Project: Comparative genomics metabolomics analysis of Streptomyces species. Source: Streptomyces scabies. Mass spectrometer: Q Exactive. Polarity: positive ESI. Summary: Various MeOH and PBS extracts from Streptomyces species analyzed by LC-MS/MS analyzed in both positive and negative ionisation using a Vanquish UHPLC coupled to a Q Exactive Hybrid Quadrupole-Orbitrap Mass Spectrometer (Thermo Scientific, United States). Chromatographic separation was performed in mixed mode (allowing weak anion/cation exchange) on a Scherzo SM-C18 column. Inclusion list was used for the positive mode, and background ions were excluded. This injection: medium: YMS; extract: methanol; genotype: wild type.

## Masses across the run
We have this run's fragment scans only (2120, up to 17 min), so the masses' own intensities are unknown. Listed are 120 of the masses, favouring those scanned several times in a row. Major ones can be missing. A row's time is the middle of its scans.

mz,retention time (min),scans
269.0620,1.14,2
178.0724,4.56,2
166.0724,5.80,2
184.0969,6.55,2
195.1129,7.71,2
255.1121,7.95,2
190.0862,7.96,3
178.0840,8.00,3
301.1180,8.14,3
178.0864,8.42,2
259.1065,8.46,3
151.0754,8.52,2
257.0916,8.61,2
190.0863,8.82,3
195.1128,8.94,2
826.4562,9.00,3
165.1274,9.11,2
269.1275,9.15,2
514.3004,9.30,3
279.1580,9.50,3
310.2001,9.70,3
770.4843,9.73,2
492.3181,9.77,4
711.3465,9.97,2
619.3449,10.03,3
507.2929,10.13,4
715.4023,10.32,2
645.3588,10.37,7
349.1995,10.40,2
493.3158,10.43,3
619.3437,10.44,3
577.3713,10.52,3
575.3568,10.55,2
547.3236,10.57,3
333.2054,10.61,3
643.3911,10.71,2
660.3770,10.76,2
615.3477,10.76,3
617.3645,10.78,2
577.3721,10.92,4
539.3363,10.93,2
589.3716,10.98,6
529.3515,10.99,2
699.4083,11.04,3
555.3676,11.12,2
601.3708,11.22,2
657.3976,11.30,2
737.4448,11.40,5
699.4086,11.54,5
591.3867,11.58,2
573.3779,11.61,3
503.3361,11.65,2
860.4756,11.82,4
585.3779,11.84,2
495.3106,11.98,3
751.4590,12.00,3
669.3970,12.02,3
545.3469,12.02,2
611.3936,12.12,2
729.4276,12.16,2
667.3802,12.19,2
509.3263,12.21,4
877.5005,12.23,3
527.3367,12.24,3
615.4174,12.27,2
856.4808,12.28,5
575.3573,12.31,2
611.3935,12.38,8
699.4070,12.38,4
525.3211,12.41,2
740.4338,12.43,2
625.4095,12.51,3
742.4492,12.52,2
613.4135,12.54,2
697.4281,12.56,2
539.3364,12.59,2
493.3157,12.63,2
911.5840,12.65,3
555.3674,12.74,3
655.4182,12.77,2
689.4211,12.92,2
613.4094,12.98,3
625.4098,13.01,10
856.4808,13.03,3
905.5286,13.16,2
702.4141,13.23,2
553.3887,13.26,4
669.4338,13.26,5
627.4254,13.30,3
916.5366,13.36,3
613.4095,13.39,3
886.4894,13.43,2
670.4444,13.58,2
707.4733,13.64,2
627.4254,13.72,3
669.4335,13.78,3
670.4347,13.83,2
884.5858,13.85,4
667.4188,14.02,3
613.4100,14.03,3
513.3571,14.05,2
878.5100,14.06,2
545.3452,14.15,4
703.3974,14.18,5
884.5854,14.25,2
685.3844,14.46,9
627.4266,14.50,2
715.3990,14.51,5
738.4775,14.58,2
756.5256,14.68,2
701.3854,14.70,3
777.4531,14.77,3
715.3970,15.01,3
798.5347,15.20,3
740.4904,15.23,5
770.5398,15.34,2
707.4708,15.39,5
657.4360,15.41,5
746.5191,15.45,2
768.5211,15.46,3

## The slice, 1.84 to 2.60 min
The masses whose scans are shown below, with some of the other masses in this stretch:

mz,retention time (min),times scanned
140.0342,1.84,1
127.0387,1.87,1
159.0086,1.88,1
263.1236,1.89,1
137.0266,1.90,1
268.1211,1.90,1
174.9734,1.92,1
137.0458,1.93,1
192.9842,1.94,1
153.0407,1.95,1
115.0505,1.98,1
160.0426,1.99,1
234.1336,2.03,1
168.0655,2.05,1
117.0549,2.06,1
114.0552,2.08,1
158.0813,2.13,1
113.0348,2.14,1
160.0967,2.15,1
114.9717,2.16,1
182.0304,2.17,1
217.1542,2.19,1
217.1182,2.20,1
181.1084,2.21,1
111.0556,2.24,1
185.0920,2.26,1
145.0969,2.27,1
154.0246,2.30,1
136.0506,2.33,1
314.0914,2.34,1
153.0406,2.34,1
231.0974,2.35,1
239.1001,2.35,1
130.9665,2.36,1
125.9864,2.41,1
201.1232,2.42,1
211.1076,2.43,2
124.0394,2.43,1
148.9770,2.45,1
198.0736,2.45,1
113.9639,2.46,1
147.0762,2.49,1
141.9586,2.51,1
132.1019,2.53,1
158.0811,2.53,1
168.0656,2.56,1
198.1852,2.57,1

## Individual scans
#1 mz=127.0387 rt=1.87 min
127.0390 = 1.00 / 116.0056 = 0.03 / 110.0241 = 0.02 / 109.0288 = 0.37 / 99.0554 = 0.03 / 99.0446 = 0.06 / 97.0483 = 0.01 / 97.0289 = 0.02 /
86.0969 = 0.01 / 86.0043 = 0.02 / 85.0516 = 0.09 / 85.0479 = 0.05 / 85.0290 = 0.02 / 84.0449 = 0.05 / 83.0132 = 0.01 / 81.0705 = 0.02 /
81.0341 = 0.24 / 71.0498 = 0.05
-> Precursor loses H2O to 109.0288, CO to 99.0446, CH2O2 to 81.0341. Small ions: 109.0288 C6H5O2+, 99.0446 C5H7O2+, 81.0341 C5H5O+. Formula: undetermined. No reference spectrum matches.

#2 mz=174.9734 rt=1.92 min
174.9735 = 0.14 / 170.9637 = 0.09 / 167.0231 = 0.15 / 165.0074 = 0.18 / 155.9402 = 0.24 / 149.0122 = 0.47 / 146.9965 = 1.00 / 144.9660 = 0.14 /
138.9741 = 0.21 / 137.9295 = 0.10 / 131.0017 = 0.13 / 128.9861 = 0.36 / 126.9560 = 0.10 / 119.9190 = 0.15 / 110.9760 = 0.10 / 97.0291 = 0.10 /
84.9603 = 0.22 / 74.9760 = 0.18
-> Likely calcium adduct ion: CaC4H7O3S+. Confidence 0.79.

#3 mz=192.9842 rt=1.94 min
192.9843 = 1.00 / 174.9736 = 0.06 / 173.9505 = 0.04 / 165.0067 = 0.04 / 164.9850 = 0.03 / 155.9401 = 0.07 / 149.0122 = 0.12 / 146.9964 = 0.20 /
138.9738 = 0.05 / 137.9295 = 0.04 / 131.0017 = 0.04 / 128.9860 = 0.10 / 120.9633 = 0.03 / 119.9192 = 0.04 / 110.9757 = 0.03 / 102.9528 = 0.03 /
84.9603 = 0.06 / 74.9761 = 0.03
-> Likely calcium adduct ion: CaC4H9O4S+. Confidence 0.78.

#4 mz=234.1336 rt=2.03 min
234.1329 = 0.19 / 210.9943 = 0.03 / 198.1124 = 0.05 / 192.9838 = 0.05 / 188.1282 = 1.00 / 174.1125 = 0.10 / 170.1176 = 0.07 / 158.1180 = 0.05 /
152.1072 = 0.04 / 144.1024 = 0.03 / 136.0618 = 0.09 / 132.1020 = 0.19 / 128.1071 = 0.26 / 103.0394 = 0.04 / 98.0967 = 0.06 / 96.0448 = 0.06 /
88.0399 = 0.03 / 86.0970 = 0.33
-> Ion C10H20NO5+, likely [M+H]+ of C10H19NO5; structure open. Confidence 0.95. Class: Carboxylic acids and derivatives.
Assigned peaks: 86.0970 = C5H12N+; 96.0448 = C5H6NO+; 98.0967 = C6H12N+; 103.0394 = C4H7O3+; 128.1071 = C7H14NO+; 132.1020 = C6H14NO2+; 158.1180 = C8H16NO2+ loss of C2H4O3; 170.1176 = C9H16NO2+ loss of CH2O2 + H2O; 174.1125 = C8H16NO3+ loss of C2H4O2; 188.1282 = C9H18NO3+ loss of CH2O2; 198.1124 = C10H16NO3+ loss of 2 H2O; 234.1329 = C10H20NO5+ precursor
Structure candidates for C10H19NO5 [M+H]+, most likely first: 16% CC(C)CC(NCC(O)CC(=O)O)C(=O)O (in silico); 11% CC(C)CC(NCCC(O)C(=O)O)C(=O)O; 73% other

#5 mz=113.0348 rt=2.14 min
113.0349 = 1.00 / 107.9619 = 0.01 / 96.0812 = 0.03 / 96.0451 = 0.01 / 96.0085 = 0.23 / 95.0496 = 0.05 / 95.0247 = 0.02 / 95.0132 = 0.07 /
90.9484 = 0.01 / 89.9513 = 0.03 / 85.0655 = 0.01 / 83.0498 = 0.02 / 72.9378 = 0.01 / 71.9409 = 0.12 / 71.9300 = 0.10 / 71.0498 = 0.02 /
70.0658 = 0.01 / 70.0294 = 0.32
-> Ion C4H5N2O2+, likely [M+H]+ of C4H4N2O2; structure open. Confidence 0.95.
Assigned peaks: 70.0294 = C3H4NO+ loss of HNCO; 95.0247 = C4H3N2O+ loss of H2O; 96.0085 = C4H2NO2+ loss of NH3; 113.0349 = C4H5N2O2+ precursor
Structure candidates for C4H4N2O2 [M+H]+, most likely first: 31% Uracil, O=c1cc[nH]c(=O)[nH]1; 69% other

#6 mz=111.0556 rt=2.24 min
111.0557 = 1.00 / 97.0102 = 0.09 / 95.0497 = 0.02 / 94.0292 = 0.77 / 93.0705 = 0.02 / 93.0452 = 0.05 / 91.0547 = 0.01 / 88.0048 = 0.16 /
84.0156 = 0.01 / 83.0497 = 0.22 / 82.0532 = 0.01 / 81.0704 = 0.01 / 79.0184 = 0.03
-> Precursor loses NH3 to 94.0292. Ranked ion formulas (unconfirmed): C5H7N2O+, score 0.92. Top candidate: [M+H]+ of C5H6N2O. If C5H7N2O+: peaks explained: 94.0292 C5H4NO+, 93.0452 C5H5N2+. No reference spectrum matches.

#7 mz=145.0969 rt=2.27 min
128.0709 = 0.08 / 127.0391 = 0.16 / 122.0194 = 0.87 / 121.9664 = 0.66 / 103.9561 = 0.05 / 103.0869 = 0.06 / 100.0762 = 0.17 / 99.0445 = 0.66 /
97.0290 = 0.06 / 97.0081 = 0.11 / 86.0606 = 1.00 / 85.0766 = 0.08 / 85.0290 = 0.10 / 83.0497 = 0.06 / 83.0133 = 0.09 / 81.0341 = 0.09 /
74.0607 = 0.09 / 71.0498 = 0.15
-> Ion formula C6H13N2O2+; adduct and structure open. Confidence 1.00.
Assigned peaks: 71.0498 = C4H7O+ loss of C2H6N2O; 74.0607 = C3H8NO+ loss of C3H5NO; 81.0341 = C5H5O+; 83.0497 = C5H7O+ loss of CH6N2O; 85.0290 = C4H5O2+ loss of C2H8N2; 85.0766 = C4H9N2+ loss of C2H4O2; 86.0606 = C4H8NO+ loss of C2H5NO; 99.0445 = C5H7O2+ loss of CH6N2; 100.0762 = C5H10NO+ loss of CH3NO; 103.0869 = C4H11N2O+ loss of C2H2O; 128.0709 = C6H10NO2+ loss of NH3

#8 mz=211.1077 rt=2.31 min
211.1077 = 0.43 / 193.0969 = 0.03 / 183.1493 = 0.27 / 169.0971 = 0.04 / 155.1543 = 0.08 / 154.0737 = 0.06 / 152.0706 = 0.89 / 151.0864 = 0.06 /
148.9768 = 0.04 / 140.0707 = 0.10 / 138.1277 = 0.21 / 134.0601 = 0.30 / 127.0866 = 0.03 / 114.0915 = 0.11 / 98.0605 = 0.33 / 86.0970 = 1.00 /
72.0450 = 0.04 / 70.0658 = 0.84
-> Tentatively CC(=O)NCc1c(CO)cnc(C)c1O (C10H14N2O3, [M+H]+). Confidence 0.58.
Assigned peaks: 70.0658 = C4H8N+; 86.0970 = C5H12N+; 98.0605 = C5H8NO+; 114.0915 = C6H12NO+ loss of C4H3NO2; 134.0601 = C8H8NO+ loss of C2H7NO2; 140.0707 = C7H10NO2+ loss of C3H5NO; 151.0864 = C8H11N2O+ loss of C2H4O2; 152.0706 = C8H10NO2+ loss of C2H5NO; 169.0971 = C8H13N2O2+ loss of C2H2O; 211.1077 = C10H15N2O3+ precursor
Structure candidates for C10H14N2O3 [M+H]+, most likely first: 58% CC(=O)NCc1c(CO)cnc(C)c1O; 4% CC(=O)NCc1c(C)cc(C)n(O)c1=O; 38% other

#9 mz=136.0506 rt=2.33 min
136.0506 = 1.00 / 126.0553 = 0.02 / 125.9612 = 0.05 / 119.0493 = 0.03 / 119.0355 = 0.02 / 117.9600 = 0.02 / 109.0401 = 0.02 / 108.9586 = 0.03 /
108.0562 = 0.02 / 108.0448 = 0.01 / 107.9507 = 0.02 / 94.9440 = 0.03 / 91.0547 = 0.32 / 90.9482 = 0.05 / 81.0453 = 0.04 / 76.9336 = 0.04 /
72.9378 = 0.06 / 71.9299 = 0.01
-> Ion C6H6N3O+, likely [M+H]+ of C6H5N3O; structure open.

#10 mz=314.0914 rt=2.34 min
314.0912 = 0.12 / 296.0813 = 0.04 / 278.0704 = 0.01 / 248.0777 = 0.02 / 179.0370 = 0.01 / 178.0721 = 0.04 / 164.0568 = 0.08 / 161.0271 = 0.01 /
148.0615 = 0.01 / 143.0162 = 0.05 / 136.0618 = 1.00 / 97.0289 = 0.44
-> Level 2: 5'-Deoxy-5'-(methylsulfinyl)adenosine | C11H15N5O4S | [M+H]+ | CS(=O)CC1OC(n2cnc3c(N)ncnc32)C(O)C1O Stereochemistry is not determined.
Assigned peaks: 97.0289 = C5H5O2+; 136.0618 = C5H6N5+ protonated adenine; 143.0162 = C6H7O2S+; 164.0568 = C6H6N5O+; 178.0721 = C7H8N5O+; 314.0912 = C11H16N5O4S+ precursor

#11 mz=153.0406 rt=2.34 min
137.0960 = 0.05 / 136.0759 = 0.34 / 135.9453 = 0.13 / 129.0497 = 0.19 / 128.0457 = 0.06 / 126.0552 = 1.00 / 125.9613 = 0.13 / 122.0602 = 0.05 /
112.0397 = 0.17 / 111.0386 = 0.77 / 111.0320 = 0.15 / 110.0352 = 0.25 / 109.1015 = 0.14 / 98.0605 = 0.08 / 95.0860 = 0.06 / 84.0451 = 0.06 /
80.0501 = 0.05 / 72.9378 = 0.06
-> Ion C5H5N4O2+, likely [M+H]+ of C5H4N4O2; structure open. Much of the strong signal is not assigned to this ion.

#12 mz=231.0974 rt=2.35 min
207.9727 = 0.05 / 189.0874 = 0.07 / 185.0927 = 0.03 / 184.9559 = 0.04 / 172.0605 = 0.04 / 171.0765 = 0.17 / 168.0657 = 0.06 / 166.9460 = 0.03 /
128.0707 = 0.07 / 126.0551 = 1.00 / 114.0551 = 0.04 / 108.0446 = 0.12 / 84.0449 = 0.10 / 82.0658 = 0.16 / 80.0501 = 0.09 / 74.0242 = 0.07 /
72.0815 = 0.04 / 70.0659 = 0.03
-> Ion C9H15N2O5+, likely [M+H]+ of C9H14N2O5; structure open. Confidence 0.85. Class: Carboxylic acids and derivatives.
Assigned peaks: 74.0242 = C2H4NO2+; 80.0501 = C5H6N+; 82.0658 = C5H8N+; 84.0449 = C4H6NO+; 108.0446 = C6H6NO+; 126.0551 = C6H8NO2+; 128.0707 = C6H10NO2+; 168.0657 = C8H10NO3+ loss of CH5NO2; 171.0765 = C7H11N2O3+ loss of C2H4O2; 172.0605 = C7H10NO4+ loss of C2H5NO; 189.0874 = C7H13N2O4+ loss of C2H2O

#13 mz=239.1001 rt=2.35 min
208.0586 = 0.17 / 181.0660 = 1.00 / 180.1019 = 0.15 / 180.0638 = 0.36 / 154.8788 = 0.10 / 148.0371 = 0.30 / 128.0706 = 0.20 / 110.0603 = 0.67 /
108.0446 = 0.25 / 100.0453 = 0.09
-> Ion C9H16N2NaO4+, likely [M+Na]+ of C9H16N2O4; structure open. Another ion of the same compound would help confirm this. Confidence 0.82.
Assigned peaks: 108.0446 = C6H6NO+; 110.0603 = C6H8NO+; 128.0706 = C6H10NO2+; 148.0371 = C6H7NNaO2+ loss of C3H9NO2; 180.0638 = C7H11NNaO3+ loss of C2H5NO; 208.0586 = C8H11NNaO4+ loss of CH5N

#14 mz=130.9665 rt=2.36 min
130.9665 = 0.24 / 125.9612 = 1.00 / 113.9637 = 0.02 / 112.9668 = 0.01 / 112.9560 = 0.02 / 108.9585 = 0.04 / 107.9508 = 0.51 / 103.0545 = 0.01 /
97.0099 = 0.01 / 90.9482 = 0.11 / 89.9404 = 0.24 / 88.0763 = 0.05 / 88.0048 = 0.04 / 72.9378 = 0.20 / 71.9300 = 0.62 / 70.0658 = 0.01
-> Reads as inorganic or metal-containing ion. Confidence 0.80.

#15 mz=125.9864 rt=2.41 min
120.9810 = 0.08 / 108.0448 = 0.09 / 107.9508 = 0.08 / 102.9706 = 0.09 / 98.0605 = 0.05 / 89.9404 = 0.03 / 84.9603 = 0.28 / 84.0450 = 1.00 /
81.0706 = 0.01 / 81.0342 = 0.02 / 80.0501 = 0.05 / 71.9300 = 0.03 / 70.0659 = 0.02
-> Reads as inorganic or metal-containing ion. A better scan would help confirm this. Confidence 0.78.

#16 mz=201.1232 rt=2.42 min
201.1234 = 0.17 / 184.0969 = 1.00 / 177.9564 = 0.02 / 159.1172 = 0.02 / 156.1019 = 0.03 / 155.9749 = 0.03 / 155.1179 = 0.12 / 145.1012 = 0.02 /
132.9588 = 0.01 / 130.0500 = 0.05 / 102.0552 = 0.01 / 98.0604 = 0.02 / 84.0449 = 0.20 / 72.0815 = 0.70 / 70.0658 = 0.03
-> Ion C9H17N2O3+, likely [M+H]+ of C9H16N2O3; structure open. Confidence 0.75. Class: Carboxylic acids and derivatives.
Assigned peaks: 72.0815 = C4H10N+; 84.0449 = C4H6NO+; 130.0500 = C5H8NO3+ loss of C4H9N; 155.1179 = C8H15N2O+ loss of CH2O2; 184.0969 = C9H14NO3+ loss of NH3; 201.1234 = C9H17N2O3+ precursor
Structure candidates for C9H16N2O3 [M+H]+, most likely first: 19% 2-amino-5-oxo-5-pyrrolidin-1-ylpentanoic acid, NC(CCC(=O)N1CCCC1)C(=O)O (in silico); 81% other

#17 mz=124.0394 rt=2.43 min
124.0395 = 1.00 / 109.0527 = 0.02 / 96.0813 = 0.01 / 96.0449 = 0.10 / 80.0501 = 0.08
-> Ion C6H6NO2+, likely [M+H]+ of C6H5NO2; structure open. Confidence 0.97. Class: Pyridines and derivatives.
Assigned peaks: 80.0501 = C5H6N+ loss of CO2; 96.0449 = C5H6NO+ loss of CO; 124.0395 = C6H6NO2+ precursor
Structure candidates for C6H5NO2 [M+H]+, most likely first: 49% nicotinic acid, O=C(O)c1cccnc1; 11% Isonicotinic acid, O=C(O)c1ccncc1; 40% other

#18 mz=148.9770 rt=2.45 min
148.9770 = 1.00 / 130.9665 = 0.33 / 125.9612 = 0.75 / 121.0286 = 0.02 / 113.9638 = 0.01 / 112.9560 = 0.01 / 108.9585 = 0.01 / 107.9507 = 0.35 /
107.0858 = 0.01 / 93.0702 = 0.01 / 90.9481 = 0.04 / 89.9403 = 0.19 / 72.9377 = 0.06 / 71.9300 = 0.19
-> Reads as inorganic or metal-containing ion. Confidence 0.80.

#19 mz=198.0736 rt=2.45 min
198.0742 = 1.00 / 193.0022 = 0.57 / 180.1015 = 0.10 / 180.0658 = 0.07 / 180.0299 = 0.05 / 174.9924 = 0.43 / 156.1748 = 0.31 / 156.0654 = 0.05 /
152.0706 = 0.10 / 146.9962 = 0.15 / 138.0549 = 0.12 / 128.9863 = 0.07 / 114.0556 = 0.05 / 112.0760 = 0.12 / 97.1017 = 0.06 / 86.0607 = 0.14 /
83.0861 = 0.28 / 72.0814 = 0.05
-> Tentative composition C7H13NNaO4+. A better scan would help confirm this.

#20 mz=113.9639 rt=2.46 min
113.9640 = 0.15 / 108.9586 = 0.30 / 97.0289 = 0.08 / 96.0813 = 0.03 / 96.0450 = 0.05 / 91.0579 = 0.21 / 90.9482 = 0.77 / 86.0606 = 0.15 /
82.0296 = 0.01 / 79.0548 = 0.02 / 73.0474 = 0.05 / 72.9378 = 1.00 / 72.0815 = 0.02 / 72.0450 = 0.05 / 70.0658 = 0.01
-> Likely iron adduct ion: FeC2H4NO+. Confidence 0.97.

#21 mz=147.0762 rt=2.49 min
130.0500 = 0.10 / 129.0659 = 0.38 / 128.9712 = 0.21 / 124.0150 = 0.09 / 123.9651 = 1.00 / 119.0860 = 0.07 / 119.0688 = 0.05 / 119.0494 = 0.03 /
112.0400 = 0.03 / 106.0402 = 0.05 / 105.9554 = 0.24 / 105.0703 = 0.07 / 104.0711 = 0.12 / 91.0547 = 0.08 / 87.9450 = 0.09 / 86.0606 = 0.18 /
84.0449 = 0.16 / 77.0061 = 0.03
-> Ion C5H11N2O3+, likely [M+H]+ of C5H10N2O3; structure open.

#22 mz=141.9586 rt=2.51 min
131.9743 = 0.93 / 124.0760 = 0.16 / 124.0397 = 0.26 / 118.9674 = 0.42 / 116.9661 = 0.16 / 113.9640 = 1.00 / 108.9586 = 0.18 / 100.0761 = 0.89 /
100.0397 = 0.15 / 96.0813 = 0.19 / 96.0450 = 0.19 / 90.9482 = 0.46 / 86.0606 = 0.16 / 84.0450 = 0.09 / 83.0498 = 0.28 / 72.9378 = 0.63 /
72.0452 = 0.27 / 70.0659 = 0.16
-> Likely iron adduct ion: FeC3H4NO2+. Confidence 0.96.

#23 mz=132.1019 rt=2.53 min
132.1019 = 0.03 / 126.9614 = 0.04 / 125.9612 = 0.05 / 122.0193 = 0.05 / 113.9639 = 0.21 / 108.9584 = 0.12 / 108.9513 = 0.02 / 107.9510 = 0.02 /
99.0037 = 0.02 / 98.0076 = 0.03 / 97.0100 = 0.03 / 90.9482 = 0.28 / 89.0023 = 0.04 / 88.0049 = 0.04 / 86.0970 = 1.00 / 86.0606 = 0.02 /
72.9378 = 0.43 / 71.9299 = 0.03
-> [M+H]+ of C6H13NO2; a weak lead is Leucine, CC(C)CC(N)C(=O)O or something close to it.

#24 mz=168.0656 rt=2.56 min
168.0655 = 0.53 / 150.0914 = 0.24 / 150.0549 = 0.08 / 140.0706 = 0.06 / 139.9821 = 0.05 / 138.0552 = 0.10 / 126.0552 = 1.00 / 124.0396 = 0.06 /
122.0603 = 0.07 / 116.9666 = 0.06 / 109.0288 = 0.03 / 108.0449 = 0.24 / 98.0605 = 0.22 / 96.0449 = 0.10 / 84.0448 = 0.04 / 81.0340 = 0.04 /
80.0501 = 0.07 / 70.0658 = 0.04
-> Ion formula C8H10NO3+; adduct and structure open. Confidence 0.99.
Assigned peaks: 80.0501 = C5H6N+ loss of C3H4O3; 96.0449 = C5H6NO+ loss of C3H4O2; 98.0605 = C5H8NO+ loss of C3H2O2; 108.0449 = C6H6NO+ loss of C2H4O2; 122.0603 = C7H8NO+ loss of CH2O2; 124.0396 = C6H6NO2+ loss of C2H4O; 126.0552 = C6H8NO2+ loss of C2H2O; 138.0552 = C7H8NO2+ loss of CH2O; 140.0706 = C7H10NO2+ loss of CO; 150.0549 = C8H8NO2+ loss of H2O; 168.0655 = C8H10NO3+ precursor

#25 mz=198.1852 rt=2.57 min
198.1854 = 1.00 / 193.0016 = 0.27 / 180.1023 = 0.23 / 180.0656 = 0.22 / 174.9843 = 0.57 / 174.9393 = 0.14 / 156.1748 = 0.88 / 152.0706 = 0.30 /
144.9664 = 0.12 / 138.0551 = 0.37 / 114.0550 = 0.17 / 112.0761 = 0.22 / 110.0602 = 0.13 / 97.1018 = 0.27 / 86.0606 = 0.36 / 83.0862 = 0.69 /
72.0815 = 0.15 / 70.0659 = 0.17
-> Ion formula C12H24NO+; adduct and structure open. Confidence 1.00.
Assigned peaks: 70.0659 = C4H8N+; 72.0815 = C4H10N+; 83.0862 = C6H11+; 86.0606 = C4H8NO+; 97.1018 = C7H13+; 112.0761 = C6H10NO+ loss of C6H14; 156.1748 = C10H22N+ loss of C2H2O; 198.1854 = C12H24NO+ precursor

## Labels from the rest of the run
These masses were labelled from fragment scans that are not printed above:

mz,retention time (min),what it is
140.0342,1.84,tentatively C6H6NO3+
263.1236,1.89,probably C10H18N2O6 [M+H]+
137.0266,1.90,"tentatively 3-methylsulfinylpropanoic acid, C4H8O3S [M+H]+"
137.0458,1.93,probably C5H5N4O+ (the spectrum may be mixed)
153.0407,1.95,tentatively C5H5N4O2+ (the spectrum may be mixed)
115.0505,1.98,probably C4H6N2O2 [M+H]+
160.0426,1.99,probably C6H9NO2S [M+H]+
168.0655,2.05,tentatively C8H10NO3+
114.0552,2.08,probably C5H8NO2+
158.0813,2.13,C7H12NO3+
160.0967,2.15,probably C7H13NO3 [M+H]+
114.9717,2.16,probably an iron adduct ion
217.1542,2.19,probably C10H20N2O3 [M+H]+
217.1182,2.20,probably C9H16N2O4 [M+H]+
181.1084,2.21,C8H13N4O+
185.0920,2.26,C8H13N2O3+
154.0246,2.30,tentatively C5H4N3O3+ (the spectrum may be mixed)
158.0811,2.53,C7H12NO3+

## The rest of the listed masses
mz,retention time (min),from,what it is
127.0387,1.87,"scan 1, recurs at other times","unknown (perhaps background, or a peak's tail)"
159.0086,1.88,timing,probably [M+Na]+ of the molecule that gives 137.0266 (tentatively 3-methylsulfinylpropanoic acid)
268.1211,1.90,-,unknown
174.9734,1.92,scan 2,probably a calcium adduct ion
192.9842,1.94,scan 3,probably a calcium adduct ion
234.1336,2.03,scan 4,probably C10H19NO5 [M+H]+
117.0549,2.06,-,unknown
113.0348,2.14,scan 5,probably C4H4N2O2 [M+H]+
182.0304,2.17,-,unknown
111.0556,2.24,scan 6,unknown
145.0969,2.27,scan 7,C6H13N2O2+
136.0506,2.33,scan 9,probably C6H5N3O [M+H]+
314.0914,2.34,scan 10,"putatively 5'-Deoxy-5'-(methylsulfinyl)adenosine, C11H15N5O4S [M+H]+"
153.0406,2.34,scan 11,probably C5H4N4O2 [M+H]+ (the spectrum may be mixed)
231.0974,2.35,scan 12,probably C9H14N2O5 [M+H]+
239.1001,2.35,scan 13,probably C9H16N2O4 [M+Na]+
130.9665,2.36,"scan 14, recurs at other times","probably an inorganic or metal-containing ion (perhaps background, or a peak's tail)"
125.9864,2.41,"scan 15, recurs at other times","probably an inorganic or metal-containing ion (perhaps background, or a peak's tail)"
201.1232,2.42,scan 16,probably C9H16N2O3 [M+H]+
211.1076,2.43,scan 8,"tentatively CC(=O)NCc1c(CO)cnc(C)c1O, C10H14N2O3 [M+H]+"
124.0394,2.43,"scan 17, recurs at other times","probably C6H5NO2 [M+H]+ (perhaps background, or a peak's tail)"
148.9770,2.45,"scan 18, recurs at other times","probably an inorganic or metal-containing ion (perhaps background, or a peak's tail)"
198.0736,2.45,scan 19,tentatively C7H13NNaO4+
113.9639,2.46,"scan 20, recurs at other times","probably an iron adduct ion (perhaps background, or a peak's tail)"
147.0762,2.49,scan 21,probably C5H10N2O3 [M+H]+
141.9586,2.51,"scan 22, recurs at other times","probably an iron adduct ion (perhaps background, or a peak's tail)"
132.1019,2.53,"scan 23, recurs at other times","tentatively Leucine or an isomer, C6H13NO2 [M+H]+ (perhaps background, or a peak's tail)"
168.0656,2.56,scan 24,C8H10NO3+
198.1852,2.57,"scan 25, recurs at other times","C12H24NO+ (perhaps background, or a peak's tail)"

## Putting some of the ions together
- At 1.90 min, 2 masses probably come from one molecule, tentatively 3-methylsulfinylpropanoic acid (C4H8O3S): 137.0266 [M+H]+ and 159.0086 [M+Na]+.